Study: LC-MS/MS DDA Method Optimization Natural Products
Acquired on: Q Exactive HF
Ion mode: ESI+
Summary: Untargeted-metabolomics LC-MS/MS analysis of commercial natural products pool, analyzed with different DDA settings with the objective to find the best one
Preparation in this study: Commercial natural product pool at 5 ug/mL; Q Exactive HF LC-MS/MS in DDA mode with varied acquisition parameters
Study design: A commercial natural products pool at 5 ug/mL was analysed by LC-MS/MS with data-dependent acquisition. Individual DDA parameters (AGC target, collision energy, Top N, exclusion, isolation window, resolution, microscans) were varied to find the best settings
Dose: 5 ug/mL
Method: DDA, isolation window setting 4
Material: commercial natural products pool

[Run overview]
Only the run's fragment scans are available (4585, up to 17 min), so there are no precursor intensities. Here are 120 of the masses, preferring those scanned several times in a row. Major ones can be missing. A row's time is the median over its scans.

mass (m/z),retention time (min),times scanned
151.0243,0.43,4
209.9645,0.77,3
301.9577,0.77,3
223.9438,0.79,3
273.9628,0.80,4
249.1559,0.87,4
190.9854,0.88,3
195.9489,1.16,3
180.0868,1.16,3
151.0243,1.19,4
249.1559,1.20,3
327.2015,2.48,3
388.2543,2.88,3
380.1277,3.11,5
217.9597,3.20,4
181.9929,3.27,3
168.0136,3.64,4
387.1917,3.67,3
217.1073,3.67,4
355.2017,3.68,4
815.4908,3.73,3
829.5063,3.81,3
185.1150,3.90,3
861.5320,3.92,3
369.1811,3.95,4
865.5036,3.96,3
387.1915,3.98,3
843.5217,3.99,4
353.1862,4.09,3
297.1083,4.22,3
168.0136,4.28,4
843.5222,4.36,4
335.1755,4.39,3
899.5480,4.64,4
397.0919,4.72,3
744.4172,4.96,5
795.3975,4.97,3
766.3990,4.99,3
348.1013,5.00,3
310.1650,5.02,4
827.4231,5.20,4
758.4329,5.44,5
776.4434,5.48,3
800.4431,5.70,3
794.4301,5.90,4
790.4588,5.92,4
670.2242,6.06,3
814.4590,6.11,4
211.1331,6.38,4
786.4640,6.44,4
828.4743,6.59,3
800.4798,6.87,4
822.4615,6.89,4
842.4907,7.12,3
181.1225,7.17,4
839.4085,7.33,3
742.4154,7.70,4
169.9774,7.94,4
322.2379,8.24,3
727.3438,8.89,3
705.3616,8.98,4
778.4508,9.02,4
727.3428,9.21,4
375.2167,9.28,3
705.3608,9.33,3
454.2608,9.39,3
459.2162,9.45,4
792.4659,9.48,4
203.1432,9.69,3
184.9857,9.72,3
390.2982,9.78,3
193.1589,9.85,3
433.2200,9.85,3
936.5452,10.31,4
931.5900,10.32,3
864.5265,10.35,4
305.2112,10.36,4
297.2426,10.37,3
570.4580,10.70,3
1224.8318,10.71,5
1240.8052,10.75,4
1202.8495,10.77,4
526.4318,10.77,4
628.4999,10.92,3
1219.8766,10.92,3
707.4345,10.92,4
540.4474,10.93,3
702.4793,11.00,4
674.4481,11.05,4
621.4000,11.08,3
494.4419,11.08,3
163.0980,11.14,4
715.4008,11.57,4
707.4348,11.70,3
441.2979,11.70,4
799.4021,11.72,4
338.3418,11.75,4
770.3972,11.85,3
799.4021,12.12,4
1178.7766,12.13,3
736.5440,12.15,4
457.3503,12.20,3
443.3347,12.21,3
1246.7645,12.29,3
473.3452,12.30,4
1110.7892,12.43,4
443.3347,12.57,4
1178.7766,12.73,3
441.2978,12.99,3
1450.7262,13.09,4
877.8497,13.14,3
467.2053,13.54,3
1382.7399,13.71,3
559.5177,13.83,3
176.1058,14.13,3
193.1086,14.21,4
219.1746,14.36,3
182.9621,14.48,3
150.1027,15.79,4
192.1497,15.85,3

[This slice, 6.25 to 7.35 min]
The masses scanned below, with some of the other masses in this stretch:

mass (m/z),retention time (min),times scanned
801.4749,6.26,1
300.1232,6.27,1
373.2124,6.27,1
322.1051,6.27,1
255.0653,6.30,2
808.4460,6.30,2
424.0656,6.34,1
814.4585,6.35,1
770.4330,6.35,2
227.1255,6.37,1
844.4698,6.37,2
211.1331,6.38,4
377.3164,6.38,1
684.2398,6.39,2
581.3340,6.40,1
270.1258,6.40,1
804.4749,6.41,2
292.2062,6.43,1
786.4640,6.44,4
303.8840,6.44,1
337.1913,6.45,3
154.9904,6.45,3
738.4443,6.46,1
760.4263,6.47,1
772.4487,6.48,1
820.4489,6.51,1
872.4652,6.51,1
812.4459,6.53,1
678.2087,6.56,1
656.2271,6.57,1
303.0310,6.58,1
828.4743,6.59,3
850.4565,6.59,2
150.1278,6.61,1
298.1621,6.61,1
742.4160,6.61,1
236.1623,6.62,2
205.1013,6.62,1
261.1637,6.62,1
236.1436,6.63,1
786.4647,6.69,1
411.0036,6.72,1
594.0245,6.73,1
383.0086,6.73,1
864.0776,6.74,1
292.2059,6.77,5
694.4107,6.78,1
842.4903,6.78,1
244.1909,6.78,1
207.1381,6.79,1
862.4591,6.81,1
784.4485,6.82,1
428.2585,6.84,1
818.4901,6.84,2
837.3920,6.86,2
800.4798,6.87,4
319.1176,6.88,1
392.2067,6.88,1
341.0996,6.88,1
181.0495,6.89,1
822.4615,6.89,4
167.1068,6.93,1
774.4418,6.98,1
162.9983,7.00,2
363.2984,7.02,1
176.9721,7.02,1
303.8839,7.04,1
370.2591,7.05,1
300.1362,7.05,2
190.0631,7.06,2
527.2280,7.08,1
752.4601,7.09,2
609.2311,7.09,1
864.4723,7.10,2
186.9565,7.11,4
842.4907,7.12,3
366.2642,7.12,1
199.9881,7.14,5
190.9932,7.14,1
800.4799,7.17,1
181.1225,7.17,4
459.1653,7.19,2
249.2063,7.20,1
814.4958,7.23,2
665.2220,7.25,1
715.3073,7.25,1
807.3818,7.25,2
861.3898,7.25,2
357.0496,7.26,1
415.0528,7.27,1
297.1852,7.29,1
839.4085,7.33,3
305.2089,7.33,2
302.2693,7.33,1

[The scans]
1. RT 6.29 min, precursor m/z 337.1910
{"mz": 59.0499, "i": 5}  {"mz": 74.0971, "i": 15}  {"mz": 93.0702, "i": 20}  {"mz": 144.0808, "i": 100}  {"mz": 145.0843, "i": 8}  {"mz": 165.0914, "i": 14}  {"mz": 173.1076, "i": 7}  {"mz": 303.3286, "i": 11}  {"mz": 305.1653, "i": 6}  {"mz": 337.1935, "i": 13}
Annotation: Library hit: Catharanthine; C21H24N2O2; [M+H]+; CCC1=CC2CN3CCc4c([nH]c5ccccc45)C(C(=O)OC)(C2)C13. Compound class: Alkaloids and derivatives / Ibogan-type alkaloids.
Fragment ions:
  93.0702 = C7H9+
  144.0808 = C10H10N+
  165.0914 = C10H13O2+
  173.1076 = C11H13N2+
  337.1935 = C21H25N2O2+ (precursor)

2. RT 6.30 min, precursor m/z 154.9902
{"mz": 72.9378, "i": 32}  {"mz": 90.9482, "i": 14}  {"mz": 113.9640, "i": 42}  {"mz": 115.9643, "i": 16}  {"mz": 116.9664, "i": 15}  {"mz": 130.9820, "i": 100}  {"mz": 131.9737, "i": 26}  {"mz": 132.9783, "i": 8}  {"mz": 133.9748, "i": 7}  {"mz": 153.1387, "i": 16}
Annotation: Likely inorganic or metal-containing ion.

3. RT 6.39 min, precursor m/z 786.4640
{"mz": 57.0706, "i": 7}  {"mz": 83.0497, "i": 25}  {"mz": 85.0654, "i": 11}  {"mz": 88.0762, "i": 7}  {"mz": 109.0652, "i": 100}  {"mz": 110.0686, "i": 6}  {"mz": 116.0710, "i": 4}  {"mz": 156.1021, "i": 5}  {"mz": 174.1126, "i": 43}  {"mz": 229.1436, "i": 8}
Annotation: [M+H]+ of Turimycin H-5 (C40H67NO14); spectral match. COC1C(O)CC(=O)OC(C)CC=CC=CC(O)C(C)CC(CC=O)C1OC1OC(C)C(OC2CC(C)(O)C(OC(=O)CC(C)C)C(C)O2)C(N(C)C)C1O.
Fragment ions:
  57.0706 = C4H9+ (piece *CC(C)C)
  83.0497 = C5H7O+
  85.0654 = C5H9O+ (piece *C(=O)CC(C)C)
  88.0762 = C4H10NO+
  109.0652 = C7H9O+
  116.0710 = C5H10NO2+
  156.1021 = C8H14NO2+
  174.1126 = C8H16NO3+
  229.1436 = C12H21O4+ (piece *C1CC(C)(O)C(OC(=O)CC(C)C)C(C)O1)

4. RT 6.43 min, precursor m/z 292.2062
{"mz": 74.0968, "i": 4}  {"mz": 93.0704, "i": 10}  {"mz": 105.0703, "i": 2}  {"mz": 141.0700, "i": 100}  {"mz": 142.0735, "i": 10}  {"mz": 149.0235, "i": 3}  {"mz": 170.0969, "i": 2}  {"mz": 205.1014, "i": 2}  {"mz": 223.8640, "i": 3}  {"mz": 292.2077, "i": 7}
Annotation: Composition C21H26N+; not identified further. Class: Naphthalenes.
Fragment ions:
  93.0704 = C7H9+
  141.0700 = C11H9+
  292.2077 = C21H26N+ (precursor)

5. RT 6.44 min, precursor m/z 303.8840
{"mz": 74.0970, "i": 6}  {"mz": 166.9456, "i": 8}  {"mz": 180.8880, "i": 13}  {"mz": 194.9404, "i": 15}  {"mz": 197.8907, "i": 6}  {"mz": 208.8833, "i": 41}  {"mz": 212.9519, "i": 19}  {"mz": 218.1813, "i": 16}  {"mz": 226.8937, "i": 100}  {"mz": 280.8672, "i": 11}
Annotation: Likely inorganic or metal-containing ion.

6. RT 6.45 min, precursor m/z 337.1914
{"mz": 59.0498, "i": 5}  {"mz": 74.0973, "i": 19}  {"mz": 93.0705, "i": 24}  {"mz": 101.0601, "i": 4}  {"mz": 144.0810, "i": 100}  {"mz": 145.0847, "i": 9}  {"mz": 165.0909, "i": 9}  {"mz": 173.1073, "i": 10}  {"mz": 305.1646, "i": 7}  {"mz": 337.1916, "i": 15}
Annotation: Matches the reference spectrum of Catharanthine. Formula C21H24N2O2, ion [M+H]+, structure CCC1=CC2CN3CCc4c([nH]c5ccccc45)C(C(=O)OC)(C2)C13. Compound class: Alkaloids and derivatives > Ibogan-type alkaloids.
Fragment ions:
  93.0705 = C7H9+
  144.0810 = C10H10N+
  165.0909 = C10H13O2+
  173.1073 = C11H13N2+
  337.1916 = C21H25N2O2+ (precursor)

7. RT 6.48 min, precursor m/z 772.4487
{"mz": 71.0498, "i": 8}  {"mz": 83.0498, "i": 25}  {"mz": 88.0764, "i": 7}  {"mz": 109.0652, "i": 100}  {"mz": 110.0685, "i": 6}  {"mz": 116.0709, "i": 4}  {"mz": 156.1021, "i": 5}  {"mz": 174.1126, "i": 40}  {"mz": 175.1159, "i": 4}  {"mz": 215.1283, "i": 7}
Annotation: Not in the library, but it fragments like Turimycin H-5 (COC1C(O)CC(=O)OC(C)CC=CC=CC(O)C(C)CC(CC=O)C1OC1OC(C)C(OC2CC(C)(O)C(OC(=O)CC(C)C)C(C)O2)C(N(C)C)C1O) offset by -14.0157 = -CH2. So [M+H]+ of C39H65NO14. Likely change: one CH2 fewer (demethylated form or lower homolog).
Fragment ions:
  71.0498 = C4H7O+
  83.0498 = C5H7O+
  88.0764 = C4H10NO+
  109.0652 = C7H9O+
  116.0709 = C5H10NO2+
  156.1021 = C8H14NO2+
  174.1126 = C8H16NO3+
  215.1283 = C11H19O4+

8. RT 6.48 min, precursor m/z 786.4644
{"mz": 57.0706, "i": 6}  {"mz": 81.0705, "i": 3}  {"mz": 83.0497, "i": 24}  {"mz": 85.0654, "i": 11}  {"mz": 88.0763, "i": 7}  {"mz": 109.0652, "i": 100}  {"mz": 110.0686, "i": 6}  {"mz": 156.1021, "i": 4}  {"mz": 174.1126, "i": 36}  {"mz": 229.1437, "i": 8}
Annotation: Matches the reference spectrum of Turimycin H-5. Formula C40H67NO14, ion [M+H]+, structure COC1C(O)CC(=O)OC(C)CC=CC=CC(O)C(C)CC(CC=O)C1OC1OC(C)C(OC2CC(C)(O)C(OC(=O)CC(C)C)C(C)O2)C(N(C)C)C1O. Class: Organic oxygen compounds > Organooxygen compounds.
Fragment ions:
  57.0706 = C4H9+ (piece *CC(C)C)
  81.0705 = C6H9+
  83.0497 = C5H7O+
  85.0654 = C5H9O+ (piece *C(=O)CC(C)C)
  88.0763 = C4H10NO+
  109.0652 = C7H9O+
  156.1021 = C8H14NO2+
  174.1126 = C8H16NO3+
  229.1437 = C12H21O4+ (piece *C1CC(C)(O)C(OC(=O)CC(C)C)C(C)O1)

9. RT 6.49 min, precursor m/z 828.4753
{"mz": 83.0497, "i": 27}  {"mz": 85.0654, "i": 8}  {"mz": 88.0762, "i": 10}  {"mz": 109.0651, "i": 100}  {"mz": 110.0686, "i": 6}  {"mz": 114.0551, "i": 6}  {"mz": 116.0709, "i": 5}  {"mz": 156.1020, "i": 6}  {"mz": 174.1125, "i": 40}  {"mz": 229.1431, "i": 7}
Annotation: Level 2: josamycin | C42H69NO15 | [M+H]+ | COC1C(OC(C)=O)CC(=O)OC(C)CC=CC=CC(O)C(C)CC(CC=O)C1OC1OC(C)C(OC2CC(C)(O)C(OC(=O)CC(C)C)C(C)O2)C(N(C)C)C1O. Compound class: Organooxygen compounds.
Fragment ions:
  83.0497 = C5H7O+
  85.0654 = C5H9O+ (piece *C(=O)CC(C)C)
  88.0762 = C4H10NO+
  109.0651 = C7H9O+
  116.0709 = C5H10NO2+
  156.1020 = C8H14NO2+
  174.1125 = C8H16NO3+
  229.1431 = C12H21O4+ (piece *C1CC(C)(O)C(OC(=O)CC(C)C)C(C)O1)

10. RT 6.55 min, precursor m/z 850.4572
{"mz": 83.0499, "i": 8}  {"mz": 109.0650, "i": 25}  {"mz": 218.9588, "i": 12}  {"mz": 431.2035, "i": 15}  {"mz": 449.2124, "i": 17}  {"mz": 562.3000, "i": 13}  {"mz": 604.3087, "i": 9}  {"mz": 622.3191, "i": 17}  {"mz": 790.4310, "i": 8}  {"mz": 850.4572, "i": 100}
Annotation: Comes out with scan 9, and the two masses fit one molecule, C42H69NO15, as [M+H]+ there and [M+Na]+ here. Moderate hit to josamycin, COC1C(OC(C)=O)CC(=O)OC(C)CC=CC=CC(O)C(C)CC(CC=O)C1OC1OC(C)C(OC2CC(C)(O)C(OC(=O)CC(C)C)C(C)O2)C(N(C)C)C1O; C42H69NO15 as [M+Na]+. The formula is firmer than the structure. Class: Organic oxygen compounds > Organooxygen compounds.
Fragment ions:
  83.0499 = C5H7O+
  109.0650 = C7H9O+
  431.2035 = C22H32NaO7+
  449.2124 = C31H29O3+
  562.3000 = C28H45NNaO9+
  604.3087 = C30H47NNaO10+
  622.3191 = C30H49NNaO11+
  850.4572 = C42H69NNaO15+ (precursor)

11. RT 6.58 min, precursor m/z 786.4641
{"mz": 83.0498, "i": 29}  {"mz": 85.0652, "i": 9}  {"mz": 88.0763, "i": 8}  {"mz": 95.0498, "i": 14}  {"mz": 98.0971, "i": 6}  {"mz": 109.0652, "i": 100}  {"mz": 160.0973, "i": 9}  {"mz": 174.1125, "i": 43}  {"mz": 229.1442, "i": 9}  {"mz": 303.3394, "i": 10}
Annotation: [M+H]+ of C40H67NO14. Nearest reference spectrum Turimycin H-5, COC1C(O)CC(=O)OC(C)CC=CC=CC(O)C(C)CC(CC=O)C1OC1OC(C)C(OC2CC(C)(O)C(OC(=O)CC(C)C)C(C)O2)C(N(C)C)C1O; the fit is partial, so an isomer is as likely.
Fragment ions:
  83.0498 = C5H7O+
  85.0652 = C5H9O+
  88.0763 = C4H10NO+
  98.0971 = C6H12N+
  109.0652 = C7H9O+
  174.1125 = C8H16NO3+
  229.1442 = C12H21O4+

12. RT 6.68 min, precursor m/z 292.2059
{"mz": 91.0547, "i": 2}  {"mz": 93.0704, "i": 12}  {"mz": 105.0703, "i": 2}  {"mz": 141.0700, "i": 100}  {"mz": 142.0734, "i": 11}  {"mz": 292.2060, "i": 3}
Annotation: Composition C21H26N+; not identified further. Class: Naphthalenes.
Fragment ions:
  93.0704 = C7H9+
  141.0700 = C11H9+
  292.2060 = C21H26N+ (precursor)

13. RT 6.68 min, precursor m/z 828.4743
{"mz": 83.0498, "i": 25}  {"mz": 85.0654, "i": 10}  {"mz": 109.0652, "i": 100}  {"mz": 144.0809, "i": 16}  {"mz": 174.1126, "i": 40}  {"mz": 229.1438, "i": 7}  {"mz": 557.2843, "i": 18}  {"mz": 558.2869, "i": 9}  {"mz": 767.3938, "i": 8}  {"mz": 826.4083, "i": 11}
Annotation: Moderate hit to josamycin, COC1C(OC(C)=O)CC(=O)OC(C)CC=CC=CC(O)C(C)CC(CC=O)C1OC1OC(C)C(OC2CC(C)(O)C(OC(=O)CC(C)C)C(C)O2)C(N(C)C)C1O; C42H69NO15 as [M+H]+. The formula is firmer than the structure.
Fragment ions:
  83.0498 = C5H7O+
  85.0654 = C5H9O+
  109.0652 = C7H9O+
  174.1126 = C8H16NO3+
  229.1438 = C12H21O4+

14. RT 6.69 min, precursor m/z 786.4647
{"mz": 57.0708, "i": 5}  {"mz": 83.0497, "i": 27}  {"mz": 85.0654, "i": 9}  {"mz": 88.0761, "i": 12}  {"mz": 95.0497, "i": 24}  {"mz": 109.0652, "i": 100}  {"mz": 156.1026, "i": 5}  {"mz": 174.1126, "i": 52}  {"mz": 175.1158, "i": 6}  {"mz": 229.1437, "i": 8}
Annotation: Neutral formula C40H67NO14 ([M+H]+); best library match Turimycin H-5, SMILES COC1C(O)CC(=O)OC(C)CC=CC=CC(O)C(C)CC(CC=O)C1OC1OC(C)C(OC2CC(C)(O)C(OC(=O)CC(C)C)C(C)O2)C(N(C)C)C1O. Class: Organooxygen compounds.
Fragment ions:
  57.0708 = C4H9+ (piece *CC(C)C)
  83.0497 = C5H7O+
  85.0654 = C5H9O+ (piece *C(=O)CC(C)C)
  88.0761 = C4H10NO+
  109.0652 = C7H9O+
  156.1026 = C8H14NO2+
  174.1126 = C8H16NO3+
  229.1437 = C12H21O4+ (piece *C1CC(C)(O)C(OC(=O)CC(C)C)C(C)O1)

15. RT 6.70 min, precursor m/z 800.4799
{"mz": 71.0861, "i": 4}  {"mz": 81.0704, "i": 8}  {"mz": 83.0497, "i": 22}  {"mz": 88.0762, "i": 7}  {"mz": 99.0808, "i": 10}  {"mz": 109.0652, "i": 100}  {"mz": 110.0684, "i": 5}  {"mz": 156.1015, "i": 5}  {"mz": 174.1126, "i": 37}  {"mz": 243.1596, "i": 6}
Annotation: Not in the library, but it fragments like Turimycin H-5 (COC1C(O)CC(=O)OC(C)CC=CC=CC(O)C(C)CC(CC=O)C1OC1OC(C)C(OC2CC(C)(O)C(OC(=O)CC(C)C)C(C)O2)C(N(C)C)C1O) offset by +14.0157 = +CH2. Formula C41H69NO14, [M+H]+. Probably one more CH2 (methylated form or homolog); the site is not known.
Fragment ions:
  71.0861 = C5H11+
  81.0704 = C6H9+
  83.0497 = C5H7O+
  88.0762 = C4H10NO+
  99.0808 = C6H11O+
  109.0652 = C7H9O+
  156.1015 = C8H14NO2+
  174.1126 = C8H16NO3+
  243.1596 = C13H23O4+

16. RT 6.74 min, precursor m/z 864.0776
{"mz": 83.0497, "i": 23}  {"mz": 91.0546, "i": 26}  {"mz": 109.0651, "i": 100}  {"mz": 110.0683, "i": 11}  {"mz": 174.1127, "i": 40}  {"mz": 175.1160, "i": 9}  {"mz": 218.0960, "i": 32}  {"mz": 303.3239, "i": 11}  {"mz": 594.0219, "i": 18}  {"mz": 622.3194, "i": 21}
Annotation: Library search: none. No formula scored well. By mass alone: 174.1127 C8H16NO3+, 109.0651 C7H9O+, 91.0546 C7H7+, 83.0497 C5H7O+. Often a marker: 91.0546 (benzyl or tropylium); isomers are possible.

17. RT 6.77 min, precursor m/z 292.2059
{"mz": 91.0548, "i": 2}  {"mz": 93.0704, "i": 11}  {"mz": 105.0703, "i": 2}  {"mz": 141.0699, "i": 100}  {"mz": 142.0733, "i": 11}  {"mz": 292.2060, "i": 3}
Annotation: Level 2: Terbinafine | C21H25N | [M+H]+ | CN(CC=CC#CC(C)(C)C)Cc1cccc2ccccc12.
Fragment ions:
  91.0548 = C7H7+ benzyl/tropylium
  93.0704 = C7H9+
  105.0703 = C8H9+
  141.0699 = C11H9+ (piece *Cc1cccc2ccccc12)
  292.2060 = C21H26N+ (precursor)

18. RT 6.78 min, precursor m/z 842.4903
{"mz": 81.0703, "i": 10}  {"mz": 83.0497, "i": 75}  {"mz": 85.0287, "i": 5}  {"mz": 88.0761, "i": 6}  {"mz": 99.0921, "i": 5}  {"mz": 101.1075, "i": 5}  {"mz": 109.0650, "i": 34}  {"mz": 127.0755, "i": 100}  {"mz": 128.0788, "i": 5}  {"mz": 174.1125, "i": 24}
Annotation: Ion C43H72NO15+, likely [M+H]+ of C43H71NO15; structure open. Class: Carboxylic acids and derivatives.
Structure candidates for C43H71NO15 [M+H]+, most likely first:
  0.16 CCC(=O)OC1CC(=O)OC(C)CC=CC=CC(O)C(C)CC(CC=O)C(OC2OC(C)C(OC3CC(C)(O)C(OC(=O)CC(C)C)C(C)O3)C(N(C)C)C2O)C1OC
  0.05 CCC(=O)OC1CC(=O)OC(C)CC(O)=CC=CCC(C)CC(CC=O)C(OC2OC(C)C(OC3CC(C)(O)C(OC(=O)CC(C)C)C(C)O3)C(N(C)C)C2O)C1OC
  0.79 none of these
Fragment ions:
  81.0703 = C6H9+
  83.0497 = C5H7O+
  85.0287 = C4H5O2+
  88.0761 = C4H10NO+
  109.0650 = C7H9O+
  127.0755 = C7H11O2+
  174.1125 = C8H16NO3+

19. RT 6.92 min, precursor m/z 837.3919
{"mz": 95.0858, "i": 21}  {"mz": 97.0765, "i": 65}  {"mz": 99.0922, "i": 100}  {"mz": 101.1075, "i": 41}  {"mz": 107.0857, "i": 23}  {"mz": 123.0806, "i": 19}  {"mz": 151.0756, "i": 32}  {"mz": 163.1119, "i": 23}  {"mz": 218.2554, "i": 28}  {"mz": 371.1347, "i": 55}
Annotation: Ion C43H57N4O13+, likely [M+H]+ of C43H56N4O13; structure open. Class: Naphthofurans.
Fragment ions:
  95.0858 = C7H11+
  97.0765 = C5H9N2+
  99.0922 = C5H11N2+
  101.1075 = C5H13N2+
  107.0857 = C8H11+
  123.0806 = C8H11O+
  151.0756 = C9H11O2+
  163.1119 = C11H15O+

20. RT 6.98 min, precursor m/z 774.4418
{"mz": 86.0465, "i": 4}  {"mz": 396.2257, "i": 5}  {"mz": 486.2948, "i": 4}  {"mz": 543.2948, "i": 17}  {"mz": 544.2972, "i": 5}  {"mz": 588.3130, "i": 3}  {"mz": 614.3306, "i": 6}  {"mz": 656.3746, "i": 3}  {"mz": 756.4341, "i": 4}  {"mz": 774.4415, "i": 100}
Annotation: Ion C41H61N5NaO8+, likely [M+Na]+ of C41H61N5O8; structure open.
Fragment ions:
  486.2948 = C25H41N3NaO5+
  588.3130 = C39H42NO4+
  614.3306 = C33H45N5NaO5+
  756.4341 = C41H59N5NaO7+ loss of H2O
  774.4415 = C41H61N5NaO8+ (precursor)

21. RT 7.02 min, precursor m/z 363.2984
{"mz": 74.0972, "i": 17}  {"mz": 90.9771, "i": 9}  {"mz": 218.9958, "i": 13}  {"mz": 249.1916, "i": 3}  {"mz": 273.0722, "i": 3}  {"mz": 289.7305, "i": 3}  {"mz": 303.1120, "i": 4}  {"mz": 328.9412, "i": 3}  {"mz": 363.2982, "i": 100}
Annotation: Composition C20H40N2NaO2+; not identified further. Another ion of the same compound would help confirm this.

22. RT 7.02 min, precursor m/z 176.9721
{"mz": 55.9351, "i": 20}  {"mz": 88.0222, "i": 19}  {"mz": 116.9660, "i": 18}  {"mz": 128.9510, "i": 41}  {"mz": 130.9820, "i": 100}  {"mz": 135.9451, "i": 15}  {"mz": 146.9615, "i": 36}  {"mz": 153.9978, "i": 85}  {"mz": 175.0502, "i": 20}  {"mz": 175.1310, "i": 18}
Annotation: Likely inorganic or metal-containing ion. A better scan would help confirm this.

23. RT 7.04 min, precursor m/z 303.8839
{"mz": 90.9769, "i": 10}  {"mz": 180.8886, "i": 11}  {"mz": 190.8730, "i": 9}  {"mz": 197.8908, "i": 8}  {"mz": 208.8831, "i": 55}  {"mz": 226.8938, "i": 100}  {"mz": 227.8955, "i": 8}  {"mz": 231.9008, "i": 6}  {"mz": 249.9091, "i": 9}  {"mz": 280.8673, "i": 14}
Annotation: Likely inorganic or metal-containing ion.

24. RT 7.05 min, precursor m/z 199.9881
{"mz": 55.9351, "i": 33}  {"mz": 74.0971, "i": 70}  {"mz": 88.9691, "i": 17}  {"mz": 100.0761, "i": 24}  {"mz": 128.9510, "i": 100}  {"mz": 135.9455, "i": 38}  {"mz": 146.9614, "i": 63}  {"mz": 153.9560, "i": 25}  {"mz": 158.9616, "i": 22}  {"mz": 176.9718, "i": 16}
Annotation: Likely inorganic or metal-containing ion.

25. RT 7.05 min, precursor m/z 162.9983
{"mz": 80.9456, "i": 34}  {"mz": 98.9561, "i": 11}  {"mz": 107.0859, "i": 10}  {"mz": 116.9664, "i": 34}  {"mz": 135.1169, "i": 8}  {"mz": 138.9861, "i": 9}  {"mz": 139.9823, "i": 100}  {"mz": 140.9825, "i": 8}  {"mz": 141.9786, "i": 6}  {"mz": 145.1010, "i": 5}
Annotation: Likely inorganic or metal-containing ion.

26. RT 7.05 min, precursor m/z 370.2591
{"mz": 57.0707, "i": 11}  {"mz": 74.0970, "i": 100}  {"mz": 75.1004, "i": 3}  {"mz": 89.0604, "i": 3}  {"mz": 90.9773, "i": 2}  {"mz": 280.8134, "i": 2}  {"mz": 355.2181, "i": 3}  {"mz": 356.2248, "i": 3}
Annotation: Composition C20H36NO5+; not identified further.
Fragment ions:
  57.0707 = C4H9+

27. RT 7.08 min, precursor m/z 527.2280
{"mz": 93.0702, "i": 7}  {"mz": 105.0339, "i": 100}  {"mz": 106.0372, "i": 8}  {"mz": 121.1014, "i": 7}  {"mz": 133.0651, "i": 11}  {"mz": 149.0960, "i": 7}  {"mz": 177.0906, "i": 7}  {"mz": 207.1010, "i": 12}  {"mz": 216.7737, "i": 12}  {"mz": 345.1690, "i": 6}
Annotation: Composition C29H35O9+; not identified further. Class: Prenol lipids.
Fragment ions:
  93.0702 = C7H9+
  105.0339 = C7H5O+
  121.1014 = C9H13+
  133.0651 = C9H9O+
  149.0960 = C10H13O+
  177.0906 = C11H13O2+
  207.1010 = C12H15O3+

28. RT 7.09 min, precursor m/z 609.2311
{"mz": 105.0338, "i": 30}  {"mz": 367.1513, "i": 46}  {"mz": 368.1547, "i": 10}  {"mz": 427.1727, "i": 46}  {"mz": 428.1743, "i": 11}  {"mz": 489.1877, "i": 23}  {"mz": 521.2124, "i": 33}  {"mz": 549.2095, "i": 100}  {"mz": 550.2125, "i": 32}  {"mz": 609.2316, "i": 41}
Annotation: Tentatively Baccatin III, CC(=O)OC1C(=O)C2(C)C(O)CC3OCC3(OC(C)=O)C2C(OC(=O)c2ccccc2)C2(O)CC(O)C(C)=C1C2(C)C (C31H38O11, [M+Na]+). Class: Prenol lipids.
Structure candidates for C31H38O11 [M+Na]+, most likely first:
  0.59 Baccatin III, CC(=O)OC1C(=O)C2(C)C(O)CC3OCC3(OC(C)=O)C2C(OC(=O)c2ccccc2)C2(O)CC(O)C(C)=C1C2(C)C
  0.12 CC(=O)OC1CC2(O)C(OC(=O)c3ccccc3)C3C4(OC(C)=O)COC4CC(O)C3(C)C(=O)C(O)C(=C1C)C2(C)C
  0.07 CC(=O)OC12COC1CC(O)C1(C)C(=O)C(O)C3=C(C)C(O)CC(OC(C)=O)(C(OC(=O)c4ccccc4)C21)C3(C)C
  0.22 none of these
Fragment ions:
  105.0338 = C7H5O+
  367.1513 = C20H24NaO5+
  427.1727 = C22H28NaO7+
  549.2095 = C29H34NaO9+ loss of C2H4O2
  609.2316 = C31H38NaO11+ (precursor)

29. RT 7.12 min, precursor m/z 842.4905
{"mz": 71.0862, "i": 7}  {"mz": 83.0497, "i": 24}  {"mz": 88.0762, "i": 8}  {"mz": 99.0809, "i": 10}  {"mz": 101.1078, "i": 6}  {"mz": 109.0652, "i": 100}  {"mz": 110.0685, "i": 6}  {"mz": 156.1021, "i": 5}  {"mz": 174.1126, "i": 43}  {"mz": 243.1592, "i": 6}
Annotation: Tentatively CCCCCC(=O)OC1C(C)OC(OC2C(C)OC(OC3C(CC=O)CC(C)C(O)C=CC=CCC(C)OC(=O)CC(OC(C)=O)C3OC)C(O)C2N(C)C)CC1(C)O or a related isomer (C43H71NO15, [M+H]+). Class: Carboxylic acids and derivatives.
Structure candidates for C43H71NO15 [M+H]+, most likely first:
  0.16 CCCCCC(=O)OC1C(C)OC(OC2C(C)OC(OC3C(CC=O)CC(C)C(O)C=CC=CCC(C)OC(=O)CC(OC(C)=O)C3OC)C(O)C2N(C)C)CC1(C)O
  0.10 COC1C(OC(C)=O)CC(=O)OC(C)CC=CC=CC(O)C(C)CC(CC=O)C1OC1OC(C)C(OC2CC(C)(O)C(OC(=O)CCC(C)C)C(C)O2)C(N(C)C)C1O
  0.03 CCC(=O)OC1CC(=O)OC(C)CC=CC=CC(O)C(C)CC(CC=O)C(OC2OC(C)C(OC3CC(C)(O)C(OC(=O)CC(C)C)C(C)O3)C(N(C)C)C2O)C1OC
  0.71 none of these
Fragment ions:
  71.0862 = C5H11+
  83.0497 = C5H7O+
  88.0762 = C4H10NO+
  99.0809 = C6H11O+
  109.0652 = C7H9O+
  156.1021 = C8H14NO2+
  174.1126 = C8H16NO3+
  243.1592 = C13H23O4+

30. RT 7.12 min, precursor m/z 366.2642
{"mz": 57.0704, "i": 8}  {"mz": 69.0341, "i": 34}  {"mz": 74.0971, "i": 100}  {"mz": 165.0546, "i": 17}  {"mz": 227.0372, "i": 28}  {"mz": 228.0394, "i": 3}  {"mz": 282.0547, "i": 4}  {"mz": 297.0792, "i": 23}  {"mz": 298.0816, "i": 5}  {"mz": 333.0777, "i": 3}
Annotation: Best ion formula, uncertain: C21H36NO4+.
Fragment ions:
  57.0704 = C4H9+
  69.0341 = C4H5O+
  74.0971 = C4H12N+
  165.0546 = C9H9O3+

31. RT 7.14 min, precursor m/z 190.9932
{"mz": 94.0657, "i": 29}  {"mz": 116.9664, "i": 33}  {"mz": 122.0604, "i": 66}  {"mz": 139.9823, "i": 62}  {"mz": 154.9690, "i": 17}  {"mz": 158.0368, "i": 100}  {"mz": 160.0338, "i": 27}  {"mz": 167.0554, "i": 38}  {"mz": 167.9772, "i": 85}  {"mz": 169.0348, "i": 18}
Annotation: Likely inorganic or metal-containing ion. A better scan would help confirm this.

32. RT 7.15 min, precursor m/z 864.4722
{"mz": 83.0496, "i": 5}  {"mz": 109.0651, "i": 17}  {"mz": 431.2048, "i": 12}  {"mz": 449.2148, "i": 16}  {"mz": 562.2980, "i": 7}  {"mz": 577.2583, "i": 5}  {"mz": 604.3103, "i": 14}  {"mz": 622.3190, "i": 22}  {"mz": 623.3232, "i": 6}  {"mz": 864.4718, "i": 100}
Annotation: Elutes with scan 29, and together they fit one molecule, C43H71NO15, as [M+H]+ there and [M+Na]+ here. That would make the ion C43H71NNaO15+.
Structure candidates for C43H71NO15 [M+Na]+, most likely first:
  0.14 COC1C(OC(C)=O)CC(=O)OC(C)CC=CC=CC(O)C(C)CC(CC=O)C1OC1OC(C)C(OC2CC(C)(O)C(OC(=O)CCC(C)C)C(C)O2)C(N(C)C)C1O
  0.13 CCCCCC(=O)OC1C(C)OC(OC2C(C)OC(OC3C(CC=O)CC(C)C(O)C=CC=CCC(C)OC(=O)CC(OC(C)=O)C3OC)C(O)C2N(C)C)CC1(C)O
  0.10 COC1C(OC(C)=O)CC(=O)OC(C)CC=CC=CC(O)C(C)CC(CC=O)C1OC1OC(C)C(OC2CC(C)(OC)C(OC(=O)CC(C)C)C(C)O2)C(N(C)C)C1O
  0.63 none of these
Fragment ions:
  83.0496 = C5H7O+
  109.0651 = C7H9O+
  431.2048 = C22H32NaO7+
  449.2148 = C22H34NaO8+
  562.2980 = C28H45NNaO9+
  604.3103 = C30H47NNaO10+
  864.4718 = C43H71NNaO15+ (precursor)

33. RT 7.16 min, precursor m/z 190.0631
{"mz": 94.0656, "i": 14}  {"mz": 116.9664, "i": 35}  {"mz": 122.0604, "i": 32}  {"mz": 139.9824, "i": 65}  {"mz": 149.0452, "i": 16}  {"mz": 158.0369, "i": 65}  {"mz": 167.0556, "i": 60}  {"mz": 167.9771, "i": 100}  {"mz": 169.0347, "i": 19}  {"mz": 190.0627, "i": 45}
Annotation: Composition C8H13ClNO2+; not identified further. A better scan would help confirm this. Some main peaks are unassigned, so the spectrum may be mixed.

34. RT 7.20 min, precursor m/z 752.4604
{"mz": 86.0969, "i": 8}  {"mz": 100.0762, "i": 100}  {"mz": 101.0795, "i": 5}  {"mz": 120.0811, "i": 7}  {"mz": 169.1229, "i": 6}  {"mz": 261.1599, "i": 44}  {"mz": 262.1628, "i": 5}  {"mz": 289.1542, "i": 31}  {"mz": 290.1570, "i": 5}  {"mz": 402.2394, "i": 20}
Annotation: Tentatively CC(C)CC(NC(=O)C(Cc1ccccc1)NC(=O)C(CC(C)(C)C)NC(=O)C(CCc1ccccc1)NC(=O)CN1CCOCC1)C(=O)C(C)(O)CO or a related isomer (C41H61N5O8, [M+H]+).
Fragment ions:
  86.0969 = C5H12N+
  100.0762 = C5H10NO+
  120.0811 = C8H10N+
  169.1229 = C10H17O2+
  261.1599 = C15H21N2O2+
  402.2394 = C22H32N3O4+

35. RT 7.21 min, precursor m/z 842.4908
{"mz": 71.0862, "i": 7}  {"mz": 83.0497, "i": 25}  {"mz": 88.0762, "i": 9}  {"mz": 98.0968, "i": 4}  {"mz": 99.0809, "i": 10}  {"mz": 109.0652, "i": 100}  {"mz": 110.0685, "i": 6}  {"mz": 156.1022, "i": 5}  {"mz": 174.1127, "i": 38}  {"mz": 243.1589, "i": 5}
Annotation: Tentatively CCCCCC(=O)OC1C(C)OC(OC2C(C)OC(OC3C(CC=O)CC(C)C(O)C=CC=CCC(C)OC(=O)CC(OC(C)=O)C3OC)C(O)C2N(C)C)CC1(C)O or a related isomer (C43H71NO15, [M+H]+). Class: Carboxylic acids and derivatives.
Structure candidates for C43H71NO15 [M+H]+, most likely first:
  0.16 CCCCCC(=O)OC1C(C)OC(OC2C(C)OC(OC3C(CC=O)CC(C)C(O)C=CC=CCC(C)OC(=O)CC(OC(C)=O)C3OC)C(O)C2N(C)C)CC1(C)O
  0.10 COC1C(OC(C)=O)CC(=O)OC(C)CC=CC=CC(O)C(C)CC(CC=O)C1OC1OC(C)C(OC2CC(C)(O)C(OC(=O)CCC(C)C)C(C)O2)C(N(C)C)C1O
  0.03 CCC(=O)OC1CC(=O)OC(C)CC=CC=CC(O)C(C)CC(CC=O)C(OC2OC(C)C(OC3CC(C)(O)C(OC(=O)CC(C)C)C(C)O3)C(N(C)C)C2O)C1OC
  0.71 none of these
Fragment ions:
  71.0862 = C5H11+
  83.0497 = C5H7O+
  88.0762 = C4H10NO+
  98.0968 = C6H12N+
  99.0809 = C6H11O+
  109.0652 = C7H9O+
  156.1022 = C8H14NO2+
  174.1127 = C8H16NO3+
  243.1589 = C13H23O4+

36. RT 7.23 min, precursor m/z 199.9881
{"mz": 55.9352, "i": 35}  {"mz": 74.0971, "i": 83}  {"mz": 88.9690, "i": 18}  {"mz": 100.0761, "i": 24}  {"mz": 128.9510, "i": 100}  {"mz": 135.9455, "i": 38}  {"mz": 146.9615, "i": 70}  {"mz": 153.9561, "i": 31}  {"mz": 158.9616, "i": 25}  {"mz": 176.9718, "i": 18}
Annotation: Likely inorganic or metal-containing ion.

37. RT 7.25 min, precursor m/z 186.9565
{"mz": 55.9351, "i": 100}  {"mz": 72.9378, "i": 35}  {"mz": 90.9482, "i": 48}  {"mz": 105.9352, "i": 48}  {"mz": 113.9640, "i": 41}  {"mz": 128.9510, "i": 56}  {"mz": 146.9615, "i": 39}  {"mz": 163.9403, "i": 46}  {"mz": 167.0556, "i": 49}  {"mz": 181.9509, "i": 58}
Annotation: Likely inorganic or metal-containing ion.

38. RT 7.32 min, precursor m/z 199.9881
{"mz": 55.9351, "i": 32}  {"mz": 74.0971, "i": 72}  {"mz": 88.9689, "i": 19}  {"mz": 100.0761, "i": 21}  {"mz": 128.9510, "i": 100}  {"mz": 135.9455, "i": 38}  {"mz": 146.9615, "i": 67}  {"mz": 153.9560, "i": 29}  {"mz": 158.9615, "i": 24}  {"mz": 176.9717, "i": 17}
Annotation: Likely inorganic or metal-containing ion.

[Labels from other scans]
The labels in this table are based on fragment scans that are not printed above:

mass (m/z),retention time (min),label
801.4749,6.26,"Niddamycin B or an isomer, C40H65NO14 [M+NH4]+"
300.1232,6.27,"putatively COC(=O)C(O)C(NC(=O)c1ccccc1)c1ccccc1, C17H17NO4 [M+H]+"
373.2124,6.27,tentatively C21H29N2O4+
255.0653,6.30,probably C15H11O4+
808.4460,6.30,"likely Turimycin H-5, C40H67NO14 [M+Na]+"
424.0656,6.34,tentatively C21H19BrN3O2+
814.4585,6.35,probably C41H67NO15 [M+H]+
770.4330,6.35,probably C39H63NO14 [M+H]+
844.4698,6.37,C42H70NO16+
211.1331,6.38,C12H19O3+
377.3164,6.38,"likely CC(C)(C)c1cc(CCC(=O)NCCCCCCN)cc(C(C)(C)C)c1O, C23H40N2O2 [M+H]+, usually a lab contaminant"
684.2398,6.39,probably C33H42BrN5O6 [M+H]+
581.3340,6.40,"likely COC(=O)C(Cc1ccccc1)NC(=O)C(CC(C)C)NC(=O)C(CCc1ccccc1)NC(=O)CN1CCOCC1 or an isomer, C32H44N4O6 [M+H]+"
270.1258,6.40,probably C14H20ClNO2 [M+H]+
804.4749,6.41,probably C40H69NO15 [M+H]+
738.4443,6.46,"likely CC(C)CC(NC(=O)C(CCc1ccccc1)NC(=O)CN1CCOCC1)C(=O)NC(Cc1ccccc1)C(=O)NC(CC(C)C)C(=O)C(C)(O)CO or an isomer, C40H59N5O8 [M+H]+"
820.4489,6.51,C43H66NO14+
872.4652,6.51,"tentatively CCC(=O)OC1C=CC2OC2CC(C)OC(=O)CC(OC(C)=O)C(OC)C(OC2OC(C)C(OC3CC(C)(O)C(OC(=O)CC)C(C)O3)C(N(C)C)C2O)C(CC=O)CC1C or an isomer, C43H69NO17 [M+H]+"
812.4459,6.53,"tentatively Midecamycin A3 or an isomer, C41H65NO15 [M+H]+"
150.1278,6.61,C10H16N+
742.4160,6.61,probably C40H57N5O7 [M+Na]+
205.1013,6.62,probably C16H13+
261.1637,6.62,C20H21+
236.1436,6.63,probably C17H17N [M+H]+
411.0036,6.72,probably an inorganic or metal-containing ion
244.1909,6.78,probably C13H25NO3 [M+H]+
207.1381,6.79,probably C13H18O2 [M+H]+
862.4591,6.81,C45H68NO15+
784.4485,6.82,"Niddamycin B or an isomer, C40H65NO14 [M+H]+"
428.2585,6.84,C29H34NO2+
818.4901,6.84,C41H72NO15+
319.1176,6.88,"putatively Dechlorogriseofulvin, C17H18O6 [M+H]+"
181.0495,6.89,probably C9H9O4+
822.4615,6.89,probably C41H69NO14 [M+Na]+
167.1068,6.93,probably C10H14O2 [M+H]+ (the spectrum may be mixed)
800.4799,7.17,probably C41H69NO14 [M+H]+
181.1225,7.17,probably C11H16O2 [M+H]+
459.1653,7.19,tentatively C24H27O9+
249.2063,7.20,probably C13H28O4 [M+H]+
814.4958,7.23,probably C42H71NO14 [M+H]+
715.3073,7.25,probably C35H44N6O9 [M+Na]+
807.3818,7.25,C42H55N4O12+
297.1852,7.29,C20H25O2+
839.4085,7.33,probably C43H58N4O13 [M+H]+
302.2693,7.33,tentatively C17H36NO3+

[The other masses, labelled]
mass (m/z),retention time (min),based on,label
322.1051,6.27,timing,probably [M+Na]+ of the molecule that gives 300.1232 (putatively COC(=O)C(O)C(NC(=O)c1ccccc1)c1ccccc1)
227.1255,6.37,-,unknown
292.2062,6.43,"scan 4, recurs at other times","C21H26N+ (perhaps background, or a peak's tail)"
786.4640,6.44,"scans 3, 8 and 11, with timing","putatively Turimycin H-5, C40H67NO14 [M+H]+, though it may just be [M+H-H2O]+ of the molecule that gives 804.4749 (C40H69NO15)"
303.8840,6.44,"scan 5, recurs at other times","probably an inorganic or metal-containing ion (perhaps background, or a peak's tail)"
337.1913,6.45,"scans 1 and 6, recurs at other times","putatively Catharanthine, C21H24N2O2 [M+H]+ (perhaps background, or a peak's tail)"
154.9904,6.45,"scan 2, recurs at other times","probably an inorganic or metal-containing ion (perhaps background, or a peak's tail)"
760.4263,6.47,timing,probably [M+Na]+ of the molecule that gives 738.4443 (C40H59N5O8)
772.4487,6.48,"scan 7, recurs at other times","probably C39H65NO14 [M+H]+ (perhaps background, or a peak's tail)"
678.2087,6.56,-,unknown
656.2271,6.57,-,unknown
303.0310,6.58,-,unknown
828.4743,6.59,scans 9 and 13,"putatively josamycin, C42H69NO15 [M+H]+"
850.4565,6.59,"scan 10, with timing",probably [M+Na]+ of the molecule that gives 828.4743 (putatively josamycin)
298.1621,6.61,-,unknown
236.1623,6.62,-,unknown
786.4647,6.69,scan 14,"putatively Turimycin H-5, C40H67NO14 [M+H]+"
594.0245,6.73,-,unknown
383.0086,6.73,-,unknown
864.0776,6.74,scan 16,unknown
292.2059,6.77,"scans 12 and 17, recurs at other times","putatively Terbinafine, C21H25N [M+H]+ (perhaps background, or a peak's tail)"
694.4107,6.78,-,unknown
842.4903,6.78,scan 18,probably C43H71NO15 [M+H]+
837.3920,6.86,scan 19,probably C43H56N4O13 [M+H]+
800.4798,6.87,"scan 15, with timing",probably [M+H]+ of the molecule that gives 822.4615 (C41H69NO14)
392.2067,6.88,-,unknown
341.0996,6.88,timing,probably [M+Na]+ of the molecule that gives 319.1176 (putatively Dechlorogriseofulvin)
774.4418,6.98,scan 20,probably C41H61N5O8 [M+Na]+
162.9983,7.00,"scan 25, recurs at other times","probably an inorganic or metal-containing ion (perhaps background, or a peak's tail)"
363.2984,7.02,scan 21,probably C20H40N2NaO2+
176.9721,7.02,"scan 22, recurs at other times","probably an inorganic or metal-containing ion (perhaps background, or a peak's tail)"
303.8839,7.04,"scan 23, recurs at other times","probably an inorganic or metal-containing ion (perhaps background, or a peak's tail)"
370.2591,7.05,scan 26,C20H36NO5+
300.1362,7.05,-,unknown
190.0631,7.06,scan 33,probably C8H13ClNO2+ (the spectrum may be mixed)
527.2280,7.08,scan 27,C29H35O9+
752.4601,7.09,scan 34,"tentatively CC(C)CC(NC(=O)C(Cc1ccccc1)NC(=O)C(CC(C)(C)C)NC(=O)C(CCc1ccccc1)NC(=O)CN1CCOCC1)C(=O)C(C)(O)CO or an isomer, C41H61N5O8 [M+H]+"
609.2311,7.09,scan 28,"tentatively Baccatin III, C31H38O11 [M+Na]+"
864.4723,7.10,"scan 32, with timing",probably [M+Na]+ of the molecule that gives 842.4907 (C43H71NO15)
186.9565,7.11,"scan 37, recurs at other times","probably an inorganic or metal-containing ion (perhaps background, or a peak's tail)"
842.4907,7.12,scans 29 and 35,"tentatively CCCCCC(=O)OC1C(C)OC(OC2C(C)OC(OC3C(CC=O)CC(C)C(O)C=CC=CCC(C)OC(=O)CC(OC(C)=O)C3OC)C(O)C2N(C)C)CC1(C)O or an isomer, C43H71NO15 [M+H]+"
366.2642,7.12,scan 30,tentatively C21H36NO4+
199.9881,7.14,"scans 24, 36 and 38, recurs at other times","probably an inorganic or metal-containing ion (perhaps background, or a peak's tail)"
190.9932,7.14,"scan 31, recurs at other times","probably an inorganic or metal-containing ion (perhaps background, or a peak's tail)"
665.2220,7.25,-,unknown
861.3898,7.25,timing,probably [M+Na]+ of the molecule that gives 839.4085 (C43H58N4O13)
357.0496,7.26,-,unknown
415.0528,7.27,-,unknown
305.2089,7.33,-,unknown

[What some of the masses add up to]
- At 6.27 min, 2 masses probably come from one molecule, putatively COC(=O)C(O)C(NC(=O)c1ccccc1)c1ccccc1 (C17H17NO4): 300.1232 [M+H]+ and 322.1051 [M+Na]+.
- At 6.46 min, 2 masses probably come from one molecule, likely CC(C)CC(NC(=O)C(CCc1ccccc1)NC(=O)CN1CCOCC1)C(=O)NC(Cc1ccccc1)C(=O)NC(CC(C)C)C(=O)C(C)(O)CO or an isomer (C40H59N5O8): 738.4443 [M+H]+ and 760.4263 [M+Na]+.
- At 6.59 min, 2 masses probably come from one molecule, putatively josamycin (C42H69NO15): 828.4743 [M+H]+ and 850.4565 [M+Na]+.
- At 6.88 min, 2 masses probably come from one molecule, putatively Dechlorogriseofulvin (C17H18O6): 319.1176 [M+H]+ and 341.0996 [M+Na]+.
- At 6.89 min, 2 masses probably come from one molecule, C41H69NO14: 822.4615 [M+Na]+ and 800.4798 [M+H]+.
- At 7.12 min, 2 masses probably come from one molecule, tentatively CCCCCC(=O)OC1C(C)OC(OC2C(C)OC(OC3C(CC=O)CC(C)C(O)C=CC=CCC(C)OC(=O)CC(OC(C)=O)C3OC)C(O)C2N(C)C)CC1(C)O or an isomer (C43H71NO15): 842.4907 [M+H]+ and 864.4723 [M+Na]+.
- At 7.33 min, 2 masses probably come from one molecule, C43H58N4O13: 839.4085 [M+H]+ and 861.3898 [M+Na]+.